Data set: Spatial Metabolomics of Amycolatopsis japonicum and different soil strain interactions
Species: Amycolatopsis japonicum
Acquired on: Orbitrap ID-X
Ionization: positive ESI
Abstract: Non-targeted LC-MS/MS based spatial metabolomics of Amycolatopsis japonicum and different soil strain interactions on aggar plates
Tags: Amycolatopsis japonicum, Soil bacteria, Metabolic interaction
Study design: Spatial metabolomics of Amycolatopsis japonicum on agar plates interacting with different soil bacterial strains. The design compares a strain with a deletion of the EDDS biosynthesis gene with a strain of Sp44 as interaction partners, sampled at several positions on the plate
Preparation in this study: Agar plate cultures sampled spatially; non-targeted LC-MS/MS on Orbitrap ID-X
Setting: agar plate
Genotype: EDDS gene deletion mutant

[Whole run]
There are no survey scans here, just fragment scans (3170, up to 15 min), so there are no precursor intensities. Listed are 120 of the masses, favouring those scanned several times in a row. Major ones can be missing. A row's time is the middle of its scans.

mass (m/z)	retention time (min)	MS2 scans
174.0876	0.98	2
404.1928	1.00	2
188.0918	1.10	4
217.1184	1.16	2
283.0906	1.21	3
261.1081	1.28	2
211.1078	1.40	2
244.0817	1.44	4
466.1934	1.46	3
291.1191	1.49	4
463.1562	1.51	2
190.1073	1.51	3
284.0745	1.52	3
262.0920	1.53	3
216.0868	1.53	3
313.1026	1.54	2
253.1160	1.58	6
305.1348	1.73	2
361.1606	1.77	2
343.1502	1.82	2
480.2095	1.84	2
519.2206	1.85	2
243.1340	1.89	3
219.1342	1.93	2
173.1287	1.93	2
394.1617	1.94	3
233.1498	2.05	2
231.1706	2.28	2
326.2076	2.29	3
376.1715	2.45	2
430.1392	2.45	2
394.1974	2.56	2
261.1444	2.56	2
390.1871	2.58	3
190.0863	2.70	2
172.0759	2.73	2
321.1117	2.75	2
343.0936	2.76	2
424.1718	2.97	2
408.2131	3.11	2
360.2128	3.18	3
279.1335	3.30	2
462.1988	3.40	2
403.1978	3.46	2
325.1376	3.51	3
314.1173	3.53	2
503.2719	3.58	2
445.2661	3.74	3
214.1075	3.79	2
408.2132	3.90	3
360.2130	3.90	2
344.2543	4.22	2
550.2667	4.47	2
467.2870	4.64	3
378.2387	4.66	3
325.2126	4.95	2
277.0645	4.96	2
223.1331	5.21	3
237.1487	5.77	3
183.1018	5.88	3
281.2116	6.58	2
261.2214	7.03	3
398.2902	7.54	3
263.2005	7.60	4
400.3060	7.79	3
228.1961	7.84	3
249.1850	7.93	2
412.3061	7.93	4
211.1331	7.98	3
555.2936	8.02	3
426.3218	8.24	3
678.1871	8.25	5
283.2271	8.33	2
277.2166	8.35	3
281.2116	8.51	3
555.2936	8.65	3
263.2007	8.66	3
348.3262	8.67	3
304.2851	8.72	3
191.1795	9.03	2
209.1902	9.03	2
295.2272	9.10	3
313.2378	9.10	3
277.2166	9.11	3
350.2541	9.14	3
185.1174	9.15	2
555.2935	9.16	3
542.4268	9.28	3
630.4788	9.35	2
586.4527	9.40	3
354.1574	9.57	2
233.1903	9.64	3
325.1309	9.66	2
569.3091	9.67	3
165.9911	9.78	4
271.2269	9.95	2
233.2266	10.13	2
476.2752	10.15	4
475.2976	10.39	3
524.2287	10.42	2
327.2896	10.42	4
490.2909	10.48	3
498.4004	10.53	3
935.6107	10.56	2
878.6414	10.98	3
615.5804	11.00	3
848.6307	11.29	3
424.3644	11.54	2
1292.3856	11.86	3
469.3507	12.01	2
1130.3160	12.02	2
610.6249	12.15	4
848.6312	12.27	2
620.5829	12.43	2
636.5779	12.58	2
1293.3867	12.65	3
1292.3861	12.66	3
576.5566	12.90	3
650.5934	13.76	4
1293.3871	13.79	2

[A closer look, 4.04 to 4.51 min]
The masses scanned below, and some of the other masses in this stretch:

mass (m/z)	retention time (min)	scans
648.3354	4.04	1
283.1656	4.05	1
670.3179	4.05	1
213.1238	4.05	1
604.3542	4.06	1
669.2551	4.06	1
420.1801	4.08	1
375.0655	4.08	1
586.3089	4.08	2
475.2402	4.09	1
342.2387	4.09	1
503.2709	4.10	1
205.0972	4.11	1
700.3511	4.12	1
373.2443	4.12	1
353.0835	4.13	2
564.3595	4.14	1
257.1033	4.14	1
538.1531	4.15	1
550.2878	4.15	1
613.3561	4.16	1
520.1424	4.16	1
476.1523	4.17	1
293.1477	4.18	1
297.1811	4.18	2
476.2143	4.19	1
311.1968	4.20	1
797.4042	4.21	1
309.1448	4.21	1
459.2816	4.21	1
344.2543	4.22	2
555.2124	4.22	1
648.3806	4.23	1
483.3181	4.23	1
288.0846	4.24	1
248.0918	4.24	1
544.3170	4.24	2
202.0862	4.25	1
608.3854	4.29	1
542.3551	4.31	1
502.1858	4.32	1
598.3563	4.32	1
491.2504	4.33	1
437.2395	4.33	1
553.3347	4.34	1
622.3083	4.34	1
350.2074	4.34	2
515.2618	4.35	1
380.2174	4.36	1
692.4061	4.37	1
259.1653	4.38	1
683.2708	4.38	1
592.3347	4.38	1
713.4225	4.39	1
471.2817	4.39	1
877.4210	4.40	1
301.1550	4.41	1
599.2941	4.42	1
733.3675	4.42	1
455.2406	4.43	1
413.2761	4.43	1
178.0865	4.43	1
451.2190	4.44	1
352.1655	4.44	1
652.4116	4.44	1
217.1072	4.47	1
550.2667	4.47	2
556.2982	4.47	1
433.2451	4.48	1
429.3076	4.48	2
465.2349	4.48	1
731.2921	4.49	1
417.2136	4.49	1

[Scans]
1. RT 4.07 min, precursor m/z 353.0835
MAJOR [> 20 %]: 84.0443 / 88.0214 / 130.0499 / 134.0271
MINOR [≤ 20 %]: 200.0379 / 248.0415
Best ion formula, uncertain: C12H21N2O6S2+. Estimated probability 0.62.
Structure candidates for C12H20N2O6S2 [M+H]+, most likely first: CSCSCC(NC(=O)CCC(NC(C)=O)C(=O)O)C(=O)O (in silico), p=10%; not listed, p=90%
Fragment ions: 84.0443 C4H6NO+; 88.0214 C3H6NS+; 130.0499 C5H8NO3+; 134.0271 C4H8NO2S+; 200.0379 C8H10NO3S+; 248.0415 C9H14NO3S2+

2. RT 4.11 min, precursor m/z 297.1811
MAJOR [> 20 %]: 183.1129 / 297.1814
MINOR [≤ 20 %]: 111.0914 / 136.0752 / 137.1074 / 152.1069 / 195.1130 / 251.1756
The ion is C15H25N2O4+. Estimated probability 0.99.
Fragment ions: 111.0914 C6H11N2+; 136.0752 C8H10NO+; 137.1074 C8H13N2+; 152.1069 C9H14NO+; 183.1129 C9H15N2O2+; 195.1130 C10H15N2O2+; 251.1756 C14H23N2O2+ (CH2O2 lost); 297.1814 precursor

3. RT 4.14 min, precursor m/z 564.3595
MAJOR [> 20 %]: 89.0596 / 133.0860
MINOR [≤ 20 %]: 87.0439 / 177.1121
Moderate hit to dodecaethylene glycol, OCCOCCOCCOCCOCCOCCOCCOCCOCCOCCOCCOCCO; C24H50O13 as [M+NH4]+. The formula is firmer than the structure.
Fragment ions: 87.0439 C4H7O2+; 89.0596 C4H9O2+; 133.0860 C6H13O3+; 177.1121 C8H17O4+

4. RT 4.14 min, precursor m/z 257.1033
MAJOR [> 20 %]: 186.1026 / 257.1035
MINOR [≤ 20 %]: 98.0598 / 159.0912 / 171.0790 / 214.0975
[M+H]+ of C13H12N4O2, probably Lumiflavin, Cc1cc2nc3c(O)nc(=O)nc-3n(C)c2cc1C. Estimated probability 0.81.
Structure candidates for C13H12N4O2 [M+H]+, most likely first: Lumiflavin, Cc1cc2nc3c(O)nc(=O)nc-3n(C)c2cc1C, p=81%; not listed, p=19%
Fragment ions: 98.0598 C5H8NO+; 159.0912 C10H11N2+ (C3H2N2O2 lost); 186.1026 C11H12N3+ (C2HNO2 lost); 214.0975 C12H12N3O+ (HNCO lost); 257.1035 precursor

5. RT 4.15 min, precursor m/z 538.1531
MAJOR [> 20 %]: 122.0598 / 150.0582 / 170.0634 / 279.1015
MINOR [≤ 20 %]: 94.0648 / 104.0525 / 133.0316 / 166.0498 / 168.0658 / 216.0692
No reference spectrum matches. Formula candidates: C28H28NO8S+ 0.65. If right, neutral C28H27NO8S, [M+H]+. If C28H28NO8S+: fragment formulas: 279.1015 C18H15O3+, 216.0692 C9H14NO3S+, 170.0634 C8H12NOS+, 168.0658 C8H10NO3+, 166.0498 C8H8NO3+, 150.0582 C5H12NO2S+, 133.0316 C5H9O2S+, 122.0598 C7H8NO+, 104.0525 C4H10NS+, 94.0648 C6H8N+.

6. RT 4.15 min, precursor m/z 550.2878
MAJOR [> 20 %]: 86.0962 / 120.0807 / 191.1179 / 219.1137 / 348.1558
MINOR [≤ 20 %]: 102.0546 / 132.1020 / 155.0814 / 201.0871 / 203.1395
Ion C26H40N5O8+, likely [M+H]+ of C26H39N5O8; structure open. Estimated probability 0.99.
Fragment ions: 86.0962 C5H12N+; 102.0546 C4H8NO2+; 120.0807 C8H10N+; 132.1020 C6H14NO2+; 155.0814 C7H11N2O2+; 191.1179 C11H15N2O+; 201.0871 C8H13N2O4+; 203.1395 C9H19N2O3+; 348.1558 C17H22N3O5+

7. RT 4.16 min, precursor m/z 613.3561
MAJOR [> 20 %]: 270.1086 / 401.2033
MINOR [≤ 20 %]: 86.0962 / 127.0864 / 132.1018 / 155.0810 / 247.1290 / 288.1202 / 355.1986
Best ion formula, uncertain: C28H49N6O9+. Another ion of the same compound would help confirm this. Estimated probability 0.57.
Fragment ions: 86.0962 C5H12N+; 127.0864 C6H11N2O+; 132.1018 C6H14NO2+; 155.0810 C7H11N2O2+; 270.1086 C11H16N3O5+; 401.2033 C17H29N4O7+

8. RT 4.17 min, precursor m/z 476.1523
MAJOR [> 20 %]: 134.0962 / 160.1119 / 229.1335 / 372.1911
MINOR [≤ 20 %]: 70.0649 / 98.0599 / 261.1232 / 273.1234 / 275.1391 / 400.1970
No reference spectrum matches. Formula candidates: C18H26N3O12+ 0.09. Low-mass fragments fit 160.1119 C11H14N+, 134.0962 C9H12N+, 98.0599 C5H8NO+, 70.0649 C4H8N+.

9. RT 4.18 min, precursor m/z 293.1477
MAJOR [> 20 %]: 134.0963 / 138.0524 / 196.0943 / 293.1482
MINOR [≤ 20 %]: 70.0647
Ion C13H22N2NaO4+, likely [M+Na]+ of C13H22N2O4; structure open. Estimated probability 0.99. Likely class: Carboxylic acids and derivatives.
Fragment ions: 70.0647 C4H8N+; 134.0963 C9H12N+; 138.0524 C5H9NNaO2+; 196.0943 C8H15NNaO3+ (C5H7NO lost); 293.1482 precursor

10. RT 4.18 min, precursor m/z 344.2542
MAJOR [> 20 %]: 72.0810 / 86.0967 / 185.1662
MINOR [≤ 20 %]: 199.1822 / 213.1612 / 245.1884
Ion C17H34N3O4+, likely [M+H]+ of C17H33N3O4; structure open. Estimated probability 0.99.
Structure candidates for C17H33N3O4 [M+H]+, most likely first: Val-Ile-Ile, CCC(C)C(NC(=O)C(NC(=O)C(N)C(C)C)C(C)CC)C(=O)O, p=6%; Val-Ile-Leu, CCC(C)C(NC(=O)C(N)C(C)C)C(=O)NC(CC(C)C)C(=O)O, p=4%; Val-Leu-Ile, CCC(C)C(NC(=O)C(CC(C)C)NC(=O)C(N)C(C)C)C(=O)O, p=3%; not listed, p=87%
Fragment ions: 72.0810 C4H10N+; 86.0967 C5H12N+

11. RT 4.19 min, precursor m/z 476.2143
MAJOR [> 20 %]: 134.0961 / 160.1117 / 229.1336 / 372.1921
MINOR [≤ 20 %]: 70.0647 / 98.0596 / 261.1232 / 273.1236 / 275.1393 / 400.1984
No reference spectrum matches. Formula: undetermined. Low-mass fragments fit 160.1117 C11H14N+, 134.0961 C9H12N+, 98.0596 C5H8NO+, 70.0647 C4H8N+.

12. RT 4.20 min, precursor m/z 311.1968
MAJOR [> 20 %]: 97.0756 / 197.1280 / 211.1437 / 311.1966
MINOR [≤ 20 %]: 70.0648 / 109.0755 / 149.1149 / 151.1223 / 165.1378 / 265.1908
Best ion formula, uncertain: C16H27N2O4+. Estimated probability 0.53.
Fragment ions: 70.0648 C4H8N+; 97.0756 C5H9N2+; 109.0755 C6H9N2+; 151.1223 C9H15N2+; 165.1378 C10H17N2+; 197.1280 C10H17N2O2+; 211.1437 C11H19N2O2+; 265.1908 C15H25N2O2+ (CH2O2 lost); 311.1966 precursor

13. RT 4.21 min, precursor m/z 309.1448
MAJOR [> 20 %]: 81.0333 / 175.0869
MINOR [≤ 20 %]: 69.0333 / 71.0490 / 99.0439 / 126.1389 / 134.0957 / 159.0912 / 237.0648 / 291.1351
Ion C15H21N2O5+, likely [M+H]+ of C15H20N2O5; structure open. Estimated probability 0.94.
Structure candidates for C15H20N2O5 [M+H]+, most likely first: Cc1cc2ncc(=O)n(CC(O)C(O)C(O)CO)c2cc1C, p=44%; not listed, p=56%
Fragment ions: 69.0333 C4H5O+; 71.0490 C4H7O+; 81.0333 C5H5O+; 99.0439 C5H7O2+; 134.0957 C9H12N+; 159.0912 C10H11N2+; 175.0869 C10H11N2O+

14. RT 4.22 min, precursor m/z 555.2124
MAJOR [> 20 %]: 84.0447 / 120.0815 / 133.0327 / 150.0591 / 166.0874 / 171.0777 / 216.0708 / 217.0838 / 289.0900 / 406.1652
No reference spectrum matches. Formula: undetermined. Low-mass fragments fit 84.0447 C4H6NO+. Often a marker: 84.0447 (glutamate or glutamine fragment); isomers are possible.

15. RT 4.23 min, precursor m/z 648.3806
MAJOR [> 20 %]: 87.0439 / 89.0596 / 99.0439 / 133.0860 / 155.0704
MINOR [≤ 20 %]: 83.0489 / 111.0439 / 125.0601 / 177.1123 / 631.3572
Ion C28H58NO15+, likely [M+NH4]+ of C28H54O15; structure open. Estimated probability 0.96.
Structure candidates for C28H54O15 [M+NH4]+, most likely first: OCCOCCOCCOCCOCCOCCOC1COC2C(OCCOCCOCCOCCOCCO)COC12 (in silico), p=14%; not listed, p=86%
Fragment ions: 83.0489 C5H7O+; 87.0439 C4H7O2+; 89.0596 C4H9O2+; 99.0439 C5H7O2+; 111.0439 C6H7O2+; 125.0601 C7H9O2+; 133.0860 C6H13O3+; 155.0704 C8H11O3+; 177.1123 C8H17O4+

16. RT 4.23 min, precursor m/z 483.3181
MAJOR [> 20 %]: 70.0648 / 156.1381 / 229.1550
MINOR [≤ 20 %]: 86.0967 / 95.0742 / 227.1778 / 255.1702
Best ion formula, uncertain: C24H43N4O6+. Estimated probability 0.78.
Fragment ions: 70.0648 C4H8N+; 86.0967 C5H12N+; 156.1381 C9H18NO+; 229.1550 C11H21N2O3+; 255.1702 C13H23N2O3+

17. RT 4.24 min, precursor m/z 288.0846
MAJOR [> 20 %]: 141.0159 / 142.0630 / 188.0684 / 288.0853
[M+Na]+ of C13H15NO5, probably N-succinyl-phenylalanine, O=C(O)CCC(=O)NC(Cc1ccccc1)C(=O)O. Estimated probability 0.79.
Structure candidates for C13H15NO5 [M+Na]+, most likely first: N-succinyl-phenylalanine, O=C(O)CCC(=O)NC(Cc1ccccc1)C(=O)O, p=79%; not listed, p=21%
Fragment ions: 141.0159 C4H6NaO4+; 142.0630 C8H9NNa+; 188.0684 C9H11NNaO2+; 288.0853 precursor

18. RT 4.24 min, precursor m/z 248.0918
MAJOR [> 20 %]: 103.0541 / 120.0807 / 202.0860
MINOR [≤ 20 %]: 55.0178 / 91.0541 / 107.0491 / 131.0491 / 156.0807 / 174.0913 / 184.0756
[M+H-H2O]+ of C13H15NO5; best candidate, uncertain: N-succinyl-phenylalanine, O=C(O)CCC(=O)NC(Cc1ccccc1)C(=O)O. Estimated probability 0.53.
Structure candidates, most likely first: N-succinyl-phenylalanine, O=C(O)CCC(=O)NC(Cc1ccccc1)C(=O)O as [M+H-H2O]+, p=53%; 2-(2,5-dioxopyrrolidin-1-yl)-3-phenylpropanoic acid, O=C(O)C(Cc1ccccc1)N1C(=O)CCC1=O as [M+H]+, p=10%; not listed, p=37%
Fragment ions: 55.0178 C3H3O+; 91.0541 C7H7+; 103.0541 C8H7+; 107.0491 C7H7O+; 120.0807 C8H10N+; 131.0491 C9H7O+; 156.0807 C11H10N+ (C2H4O4 lost); 174.0913 C11H12NO+ (C2H2O3 lost); 184.0756 C12H10NO+ (CH2O2 + H2O lost); 202.0860 C12H12NO2+ (CH2O2 lost)

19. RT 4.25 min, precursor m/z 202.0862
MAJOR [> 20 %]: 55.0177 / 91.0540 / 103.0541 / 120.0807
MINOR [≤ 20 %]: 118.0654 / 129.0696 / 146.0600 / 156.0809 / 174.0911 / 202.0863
The ion is C12H12NO2+. Estimated probability 1.00.
Fragment ions: 55.0177 C3H3O+; 91.0540 C7H7+; 103.0541 C8H7+ (C4H5NO2 lost); 118.0654 C8H8N+ (C4H4O2 lost); 120.0807 C8H10N+ (C4H2O2 lost); 129.0696 C10H9+ (C2H3NO2 lost); 146.0600 C9H8NO+ (C3H4O lost); 156.0809 C11H10N+ (CH2O2 lost); 174.0911 C11H12NO+ (CO lost); 202.0863 precursor

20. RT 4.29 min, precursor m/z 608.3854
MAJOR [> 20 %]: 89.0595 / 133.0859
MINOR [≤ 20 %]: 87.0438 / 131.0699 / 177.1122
Formula C26H54O14, ion [M+NH4]+. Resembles HO-PEG13-OH (O(CCOCCOCCO)CCOCCOCCOCCOCCOCCOCCOCCOCCOCCO) but not peak for peak; possibly an isomer.
Fragment ions: 87.0438 C4H7O2+; 89.0595 C4H9O2+; 133.0859 C6H13O3+; 177.1122 C8H17O4+

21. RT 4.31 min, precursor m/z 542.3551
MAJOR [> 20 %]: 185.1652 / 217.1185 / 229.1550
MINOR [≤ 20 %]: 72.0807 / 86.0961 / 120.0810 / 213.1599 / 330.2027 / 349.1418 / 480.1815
Ion C26H48N5O7+, likely [M+H]+ of C26H47N5O7; structure open. Estimated probability 0.97. Likely class: Polypeptides.
Fragment ions: 72.0807 C4H10N+; 86.0961 C5H12N+; 120.0810 C8H10N+; 185.1652 C10H21N2O+; 213.1599 C11H21N2O2+; 217.1185 C9H17N2O4+; 229.1550 C11H21N2O3+; 330.2027 C15H28N3O5+

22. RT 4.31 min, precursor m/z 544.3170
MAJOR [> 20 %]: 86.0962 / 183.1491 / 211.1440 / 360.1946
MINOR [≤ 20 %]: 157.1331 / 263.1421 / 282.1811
Ion C25H46N5O6S+, likely [M+H]+ of C25H45N5O6S; structure open. Estimated probability 0.99.
Structure candidates for C25H45N5O6S [M+H]+, most likely first: CCC(C)C(N)C(=O)NC(C)C(=O)N1CCCC1C(=O)NC(C(=O)NC(CCSC)C(=O)O)C(C)CC (in silico), p=5%; CCC(C)C(N)C(=O)NC(C)C(=O)N1CCCC1C(=O)NC(CC(C)C)C(=O)NC(CCSC)C(=O)O (in silico), p=4%; CSCCC(NC(=O)C(CC(C)C)NC(=O)C1CCCN1C(=O)C(C)NC(=O)C(N)CC(C)C)C(=O)O (in silico), p=3%; not listed, p=88%
Fragment ions: 86.0962 C5H12N+; 157.1331 C8H17N2O+; 183.1491 C10H19N2O+; 211.1440 C11H19N2O2+; 282.1811 C14H24N3O3+; 360.1946 C16H30N3O4S+

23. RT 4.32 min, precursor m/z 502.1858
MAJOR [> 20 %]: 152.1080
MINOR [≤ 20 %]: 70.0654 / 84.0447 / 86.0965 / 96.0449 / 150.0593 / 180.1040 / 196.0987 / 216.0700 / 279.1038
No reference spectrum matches. Formula: undetermined. Low-mass fragments fit 96.0449 C5H6NO+, 86.0965 C5H12N+, 84.0447 C4H6NO+, 70.0654 C4H8N+.

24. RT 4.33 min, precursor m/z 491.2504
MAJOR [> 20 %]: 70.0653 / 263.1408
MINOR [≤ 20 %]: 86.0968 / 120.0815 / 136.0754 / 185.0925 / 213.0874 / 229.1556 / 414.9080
Ion C24H35N4O7+, likely [M+H]+ of C24H34N4O7; structure open. Estimated probability 0.97.
Structure candidates for C24H34N4O7 [M+H]+, most likely first: CC(C)C(NC(=O)C(N)CCC(=O)O)C(=O)N1CCCC1C(=O)NC(Cc1ccccc1)C(=O)O (in silico), p=17%; CCC(C)C(NC(=O)C(N)CC(=O)O)C(=O)N1CCCC1C(=O)NC(Cc1ccccc1)C(=O)O, p=10%; not listed, p=73%
Fragment ions: 70.0653 C4H8N+; 86.0968 C5H12N+; 120.0815 C8H10N+; 136.0754 C8H10NO+; 185.0925 C8H13N2O3+; 213.0874 C9H13N2O4+; 263.1408 C17H17N3+•

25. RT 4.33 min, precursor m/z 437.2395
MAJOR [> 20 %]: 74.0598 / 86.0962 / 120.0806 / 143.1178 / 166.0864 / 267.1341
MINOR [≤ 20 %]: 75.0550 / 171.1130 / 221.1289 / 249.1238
Ion C21H33N4O6+, likely [M+H]+ of C21H32N4O6; structure open. Estimated probability 0.98.
Structure candidates for C21H32N4O6 [M+H]+, most likely first: CC(C)CC(NC(=O)CN)C(=O)NC(C(=O)NC(Cc1ccccc1)C(=O)O)C(C)O (in silico), p=13%; not listed, p=87%
Fragment ions: 74.0598 C3H8NO+; 75.0550 C2H7N2O+; 86.0962 C5H12N+; 120.0806 C8H10N+; 143.1178 C7H15N2O+; 166.0864 C9H12NO2+; 171.1130 C8H15N2O2+; 221.1289 C12H17N2O2+; 249.1238 C13H17N2O3+; 267.1341 C13H19N2O4+

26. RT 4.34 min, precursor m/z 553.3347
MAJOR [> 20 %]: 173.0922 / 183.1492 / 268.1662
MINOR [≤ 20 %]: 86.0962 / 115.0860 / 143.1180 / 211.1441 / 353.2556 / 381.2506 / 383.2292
Ion C26H45N6O7+, likely [M+H]+ of C26H44N6O7; structure open. Estimated probability 0.99.
Fragment ions: 86.0962 C5H12N+; 115.0860 C5H11N2O+; 143.1180 C7H15N2O+; 173.0922 C7H13N2O3+; 183.1492 C10H19N2O+; 211.1441 C11H19N2O2+; 268.1662 C13H22N3O3+; 383.2292 C18H31N4O5+

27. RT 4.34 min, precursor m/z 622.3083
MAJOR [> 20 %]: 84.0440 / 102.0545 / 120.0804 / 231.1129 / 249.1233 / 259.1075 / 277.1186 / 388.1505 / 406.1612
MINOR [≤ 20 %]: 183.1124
Best ion formula, uncertain: C29H44N5O10+. Estimated probability 0.87.
Structure candidates for C29H43N5O10 [M+H]+, most likely first: CC(C)CC(NC(=O)C(Cc1ccccc1)NC(=O)C(N)CCC(=O)O)C(=O)NC(CC(=O)O)C(=O)NC(C(=O)O)C(C)C, p=14%; CCC(C)C(NC(=O)C(Cc1ccccc1)NC(=O)C(N)CCC(=O)O)C(=O)NC(CC(=O)O)C(=O)NC(C(=O)O)C(C)C (in silico), p=4%; not listed, p=82%
Fragment ions: 84.0440 C4H6NO+; 102.0545 C4H8NO2+; 120.0804 C8H10N+; 183.1124 C9H15N2O2+; 231.1129 C13H15N2O2+; 249.1233 C13H17N2O3+; 259.1075 C14H15N2O3+; 277.1186 C14H17N2O4+; 388.1505 C19H22N3O6+; 406.1612 C19H24N3O7+

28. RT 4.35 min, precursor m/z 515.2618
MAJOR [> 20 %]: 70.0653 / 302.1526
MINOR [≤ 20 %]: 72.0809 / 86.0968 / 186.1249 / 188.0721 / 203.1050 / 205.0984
Ion C25H35N6O6+, likely [M+H]+ of C25H34N6O6; structure open. Estimated probability 0.99.
Structure candidates for C25H34N6O6 [M+H]+, most likely first: CC(C)C(NC(=O)C(N)CC(N)=O)C(=O)N1CCCC1C(=O)NC(Cc1c[nH]c2ccccc12)C(=O)O (in silico), p=17%; not listed, p=83%
Fragment ions: 70.0653 C4H8N+; 72.0809 C4H10N+; 86.0968 C5H12N+

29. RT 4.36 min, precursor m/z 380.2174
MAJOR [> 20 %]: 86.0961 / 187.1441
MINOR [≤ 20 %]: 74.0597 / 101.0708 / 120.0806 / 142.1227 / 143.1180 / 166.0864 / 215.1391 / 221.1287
Ion C19H30N3O5+, likely [M+H]+ of C19H29N3O5; structure open. Estimated probability 0.99.
Structure candidates for C19H29N3O5 [M+H]+, most likely first: Thr-Ile-Phe, CCC(C)C(NC(=O)C(N)C(C)O)C(=O)NC(Cc1ccccc1)C(=O)O, p=44%; Thr-Leu-Phe, CC(C)CC(NC(=O)C(N)C(C)O)C(=O)NC(Cc1ccccc1)C(=O)O, p=7%; not listed, p=49%
Fragment ions: 74.0597 C3H8NO+; 86.0961 C5H12N+; 101.0708 C4H9N2O+; 120.0806 C8H10N+; 142.1227 C8H16NO+; 143.1180 C7H15N2O+; 166.0864 C9H12NO2+; 187.1441 C9H19N2O2+; 215.1391 C10H19N2O3+; 221.1287 C12H17N2O2+

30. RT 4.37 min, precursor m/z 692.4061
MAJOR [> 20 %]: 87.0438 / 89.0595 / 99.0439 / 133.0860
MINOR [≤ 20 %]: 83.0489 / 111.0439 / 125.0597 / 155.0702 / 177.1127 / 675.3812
Ion C30H62NO16+, likely [M+NH4]+ of C30H58O16; structure open. Estimated probability 0.98.
Fragment ions: 83.0489 C5H7O+; 87.0438 C4H7O2+; 89.0595 C4H9O2+; 99.0439 C5H7O2+; 111.0439 C6H7O2+; 125.0597 C7H9O2+; 133.0860 C6H13O3+; 155.0702 C8H11O3+; 177.1127 C8H17O4+; 675.3812 C30H59O16+ (NH3 lost)

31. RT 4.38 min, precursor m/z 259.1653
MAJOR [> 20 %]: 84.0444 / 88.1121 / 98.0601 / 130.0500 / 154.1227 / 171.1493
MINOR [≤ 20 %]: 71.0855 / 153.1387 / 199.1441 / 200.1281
Ion C12H23N2O4+, likely [M+H]+ of C12H22N2O4; structure open. Estimated probability 0.99.
Structure candidates for C12H22N2O4 [M+H]+, most likely first: CCCCCNC(=O)CCC(NC(C)=O)C(=O)O (in silico), p=9%; CC(=O)NC(CCC(=O)NCCC(C)C)C(=O)O (in silico), p=4%; not listed, p=87%
Fragment ions: 71.0855 C5H11+; 84.0444 C4H6NO+; 88.1121 C5H14N+; 98.0601 C5H8NO+; 130.0500 C5H8NO3+; 153.1387 C9H17N2+; 154.1227 C9H16NO+; 171.1493 C9H19N2O+ (C3H4O3 lost); 199.1441 C10H19N2O2+ (C2H4O2 lost); 200.1281 C10H18NO3+ (C2H5NO lost)

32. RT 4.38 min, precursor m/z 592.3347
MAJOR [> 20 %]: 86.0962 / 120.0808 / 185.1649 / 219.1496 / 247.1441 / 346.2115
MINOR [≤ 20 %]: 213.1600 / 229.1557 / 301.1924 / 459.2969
Best ion formula, uncertain: C29H46N5O8+. Estimated probability 0.90.
Structure candidates for C29H45N5O8 [M+H]+, most likely first: CCC(C)C(NC(=O)C(NC(=O)C(N)Cc1ccccc1)C(C)C)C(=O)NC(CC(=O)O)C(=O)NC(C(=O)O)C(C)C (in silico), p=6%; CCC(C)C(NC(=O)C(N)C(C)C)C(=O)NC(C(=O)NC(Cc1ccccc1)C(=O)NC(CC(=O)O)C(=O)O)C(C)C (in silico), p=5%; CC(C)CC(N)C(=O)NC(C(=O)NC(Cc1ccccc1)C(=O)NC(C(=O)NC(CC(=O)O)C(=O)O)C(C)C)C(C)C (in silico), p=3%; not listed, p=86%
Fragment ions: 86.0962 C5H12N+; 120.0808 C8H10N+; 185.1649 C10H21N2O+; 213.1600 C11H21N2O2+; 219.1496 C13H19N2O+; 247.1441 C14H19N2O2+; 346.2115 C19H28N3O3+; 459.2969 C25H39N4O4+

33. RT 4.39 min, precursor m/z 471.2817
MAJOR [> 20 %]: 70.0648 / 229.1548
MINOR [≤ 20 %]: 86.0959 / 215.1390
The ion is C22H39N4O7+. Estimated probability 0.97.
Fragment ions: 70.0648 C4H8N+; 86.0959 C5H12N+; 215.1390 C10H19N2O3+; 229.1548 C11H21N2O3+

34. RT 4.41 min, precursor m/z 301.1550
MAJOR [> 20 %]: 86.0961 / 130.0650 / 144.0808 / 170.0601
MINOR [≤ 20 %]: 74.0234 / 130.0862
The ion is C17H21N2O3+. Estimated probability 0.99.
Fragment ions: 74.0234 C2H4NO2+; 86.0961 C5H12N+; 130.0650 C9H8N+; 130.0862 C6H12NO2+; 144.0808 C10H10N+; 170.0601 C11H8NO+

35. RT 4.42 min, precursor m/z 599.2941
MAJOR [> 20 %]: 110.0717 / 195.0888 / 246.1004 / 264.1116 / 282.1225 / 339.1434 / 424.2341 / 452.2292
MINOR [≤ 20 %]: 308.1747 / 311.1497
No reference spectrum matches. Formula: undetermined.

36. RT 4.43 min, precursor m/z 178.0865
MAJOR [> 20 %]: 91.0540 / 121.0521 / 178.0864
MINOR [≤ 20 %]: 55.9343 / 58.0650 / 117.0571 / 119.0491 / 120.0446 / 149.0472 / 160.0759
The ion is C10H12NO2+. Estimated probability 0.99.
Fragment ions: 58.0650 C3H8N+; 91.0540 C7H7+ (C3H5NO2 lost); 117.0571 C8H7N+•; 119.0491 C8H7O+ (C2H5NO lost); 120.0446 C7H6NO+ (C3H6O lost); 121.0521 C7H7NO+•; 149.0472 C8H7NO2+•; 160.0759 C10H10NO+ (H2O lost); 178.0864 precursor

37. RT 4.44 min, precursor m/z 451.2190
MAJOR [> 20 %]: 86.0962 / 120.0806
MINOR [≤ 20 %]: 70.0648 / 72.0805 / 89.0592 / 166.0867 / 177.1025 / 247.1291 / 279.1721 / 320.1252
Best ion formula, uncertain: C21H31N4O7+. Another ion of the same compound would help confirm this. Estimated probability 0.59.
Fragment ions: 70.0648 C4H8N+; 72.0805 C4H10N+; 86.0962 C5H12N+; 89.0592 C4H9O2+; 120.0806 C8H10N+; 166.0867 C9H12NO2+; 177.1025 C10H13N2O+; 247.1291 C10H19N2O5+

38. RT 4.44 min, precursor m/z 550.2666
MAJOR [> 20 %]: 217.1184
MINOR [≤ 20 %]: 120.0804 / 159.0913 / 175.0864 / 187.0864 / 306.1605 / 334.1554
Ion C29H36N5O6+, likely [M+H]+ of C29H35N5O6; structure open. Estimated probability 1.00.
Structure candidates for C29H35N5O6 [M+H]+, most likely first: CC(O)C(NC(=O)C1CCCN1C(=O)C(Cc1c[nH]c2ccccc12)NC(=O)C(N)Cc1ccccc1)C(=O)O (in silico), p=21%; not listed, p=79%
Fragment ions: 120.0804 C8H10N+; 159.0913 C10H11N2+; 175.0864 C10H11N2O+; 187.0864 C11H11N2O+; 217.1184 C9H17N2O4+; 306.1605 C19H20N3O+; 334.1554 C20H20N3O2+

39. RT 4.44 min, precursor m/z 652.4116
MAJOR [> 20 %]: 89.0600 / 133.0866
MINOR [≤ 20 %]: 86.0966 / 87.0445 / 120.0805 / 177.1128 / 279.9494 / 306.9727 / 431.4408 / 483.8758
[M+NH4]+ of C28H58O15, probably HO-PEG14-OH, OCCOCCOCCOCCOCCOCCOCCOCCOCCOCCOCCOCCOCCOCCO. Estimated probability 0.84.
Structure candidates for C28H58O15 [M+NH4]+, most likely first: HO-PEG14-OH, OCCOCCOCCOCCOCCOCCOCCOCCOCCOCCOCCOCCOCCOCCO, p=84%; not listed, p=16%
Fragment ions: 87.0445 C4H7O2+; 89.0600 C4H9O2+ from *CCOCCO; 133.0866 C6H13O3+ from *CCOCCOCCO; 177.1128 C8H17O4+ from *CCOCCOCCOCCO

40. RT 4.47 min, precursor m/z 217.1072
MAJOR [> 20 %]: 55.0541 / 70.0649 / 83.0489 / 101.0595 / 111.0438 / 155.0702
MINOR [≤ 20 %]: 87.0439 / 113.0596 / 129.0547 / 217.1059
C10H17O5+ fits the precursor's mass; [M+H]+ of C10H16O5. Structure not assigned.
Fragment ions: 55.0541 C4H7+; 83.0489 C5H7O+; 87.0439 C4H7O2+; 101.0595 C5H9O2+; 111.0438 C6H7O2+; 113.0596 C6H9O2+; 129.0547 C6H9O3+ (C4H8O2 lost); 155.0702 C8H11O3+ (C2H6O2 lost); 217.1059 precursor

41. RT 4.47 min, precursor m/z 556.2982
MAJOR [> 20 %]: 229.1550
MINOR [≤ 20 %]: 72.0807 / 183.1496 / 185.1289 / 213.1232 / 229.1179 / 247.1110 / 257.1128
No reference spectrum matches. Formula: undetermined.

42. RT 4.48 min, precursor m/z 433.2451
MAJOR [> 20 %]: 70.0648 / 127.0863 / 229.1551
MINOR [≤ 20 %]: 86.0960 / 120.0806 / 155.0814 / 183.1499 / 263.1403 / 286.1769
Ion C22H33N4O5+, likely [M+H]+ of C22H32N4O5; structure open. Estimated probability 0.97.
Structure candidates for C22H32N4O5 [M+H]+, most likely first: CCC(C)C(NC(=O)C1CCCN1C(=O)C(Cc1ccccc1)NC(=O)CN)C(=O)O (in silico), p=9%; CC(C)CC(NC(=O)C1CCCN1C(=O)C(Cc1ccccc1)NC(=O)CN)C(=O)O (in silico), p=4%; not listed, p=87%
Fragment ions: 70.0648 C4H8N+; 86.0960 C5H12N+; 120.0806 C8H10N+; 127.0863 C6H11N2O+; 155.0814 C7H11N2O2+; 183.1499 C10H19N2O+; 229.1551 C11H21N2O3+

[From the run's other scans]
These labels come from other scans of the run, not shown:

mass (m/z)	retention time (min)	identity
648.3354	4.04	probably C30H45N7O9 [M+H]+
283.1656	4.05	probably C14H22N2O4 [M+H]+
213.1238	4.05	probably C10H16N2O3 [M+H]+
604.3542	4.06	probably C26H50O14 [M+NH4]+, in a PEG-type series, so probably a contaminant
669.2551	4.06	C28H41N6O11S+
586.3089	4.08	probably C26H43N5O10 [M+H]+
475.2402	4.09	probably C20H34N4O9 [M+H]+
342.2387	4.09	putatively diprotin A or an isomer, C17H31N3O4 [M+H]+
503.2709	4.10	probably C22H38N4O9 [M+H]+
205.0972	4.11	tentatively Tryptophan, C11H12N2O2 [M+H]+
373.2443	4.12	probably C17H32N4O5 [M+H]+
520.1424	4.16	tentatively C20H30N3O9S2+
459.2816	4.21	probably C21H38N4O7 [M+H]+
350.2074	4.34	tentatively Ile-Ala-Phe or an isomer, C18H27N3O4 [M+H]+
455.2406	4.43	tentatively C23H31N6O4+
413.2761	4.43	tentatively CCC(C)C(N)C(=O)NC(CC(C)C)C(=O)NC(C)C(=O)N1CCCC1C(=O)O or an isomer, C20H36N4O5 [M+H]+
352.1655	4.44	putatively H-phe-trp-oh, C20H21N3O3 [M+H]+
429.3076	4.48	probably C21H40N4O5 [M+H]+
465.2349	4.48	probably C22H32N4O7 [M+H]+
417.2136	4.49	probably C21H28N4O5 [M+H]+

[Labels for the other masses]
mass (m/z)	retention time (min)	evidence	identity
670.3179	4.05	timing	probably [M+Na]+ of the molecule that gives 648.3354 (C30H45N7O9)
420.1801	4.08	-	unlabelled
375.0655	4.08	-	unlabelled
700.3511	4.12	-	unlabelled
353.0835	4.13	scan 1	tentatively C12H21N2O6S2+
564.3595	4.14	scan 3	tentatively dodecaethylene glycol or an isomer, C24H50O13 [M+NH4]+, usually a lab contaminant
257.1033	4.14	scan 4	likely Lumiflavin, C13H12N4O2 [M+H]+
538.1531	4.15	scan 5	unlabelled
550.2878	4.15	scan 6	probably C26H39N5O8 [M+H]+
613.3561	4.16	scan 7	tentatively C28H49N6O9+
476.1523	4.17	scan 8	unlabelled
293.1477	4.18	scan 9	probably C13H22N2O4 [M+Na]+
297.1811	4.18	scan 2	C15H25N2O4+
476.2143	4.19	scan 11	unlabelled
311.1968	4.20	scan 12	tentatively C16H27N2O4+
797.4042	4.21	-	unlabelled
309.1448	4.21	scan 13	probably C15H20N2O5 [M+H]+
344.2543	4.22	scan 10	probably C17H33N3O4 [M+H]+
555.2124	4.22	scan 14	unlabelled
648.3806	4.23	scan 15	probably C28H54O15 [M+NH4]+, in a PEG-type series, so probably a contaminant
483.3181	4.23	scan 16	tentatively C24H43N4O6+
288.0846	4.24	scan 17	likely N-succinyl-phenylalanine, C13H15NO5 [M+Na]+
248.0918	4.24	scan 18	tentatively N-succinyl-phenylalanine, C13H15NO5 [M+H-H2O]+
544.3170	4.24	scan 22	probably C25H45N5O6S [M+H]+
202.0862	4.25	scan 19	C12H12NO2+
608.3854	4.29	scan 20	tentatively HO-PEG13-OH or an isomer, C26H54O14 [M+NH4]+, usually a lab contaminant
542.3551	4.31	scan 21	probably C26H47N5O7 [M+H]+
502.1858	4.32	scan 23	unlabelled
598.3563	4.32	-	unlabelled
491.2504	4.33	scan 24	probably C24H34N4O7 [M+H]+
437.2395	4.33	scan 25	probably C21H32N4O6 [M+H]+
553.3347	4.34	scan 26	probably C26H44N6O7 [M+H]+
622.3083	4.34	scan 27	tentatively C29H44N5O10+
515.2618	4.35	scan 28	probably C25H34N6O6 [M+H]+
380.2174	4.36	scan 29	probably C19H29N3O5 [M+H]+
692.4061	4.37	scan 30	probably C30H58O16 [M+NH4]+, in a PEG-type series, so probably a contaminant
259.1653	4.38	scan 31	probably C12H22N2O4 [M+H]+
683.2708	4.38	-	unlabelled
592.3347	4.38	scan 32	tentatively C29H46N5O8+
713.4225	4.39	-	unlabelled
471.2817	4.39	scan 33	C22H39N4O7+
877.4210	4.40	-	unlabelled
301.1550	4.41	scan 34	C17H21N2O3+
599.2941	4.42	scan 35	unlabelled
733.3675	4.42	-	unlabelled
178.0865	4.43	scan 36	C10H12NO2+
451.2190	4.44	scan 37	tentatively C21H31N4O7+
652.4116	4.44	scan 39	likely HO-PEG14-OH, C28H58O15 [M+NH4]+, usually a lab contaminant
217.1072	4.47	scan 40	probably C10H16O5 [M+H]+
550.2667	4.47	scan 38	probably C29H35N5O6 [M+H]+
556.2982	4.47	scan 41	unlabelled
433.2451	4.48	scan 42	probably C22H32N4O5 [M+H]+
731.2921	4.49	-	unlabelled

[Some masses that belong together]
- At 4.04 min, 2 masses probably come from one molecule, C30H45N7O9: 648.3354 [M+H]+ and 670.3179 [M+Na]+.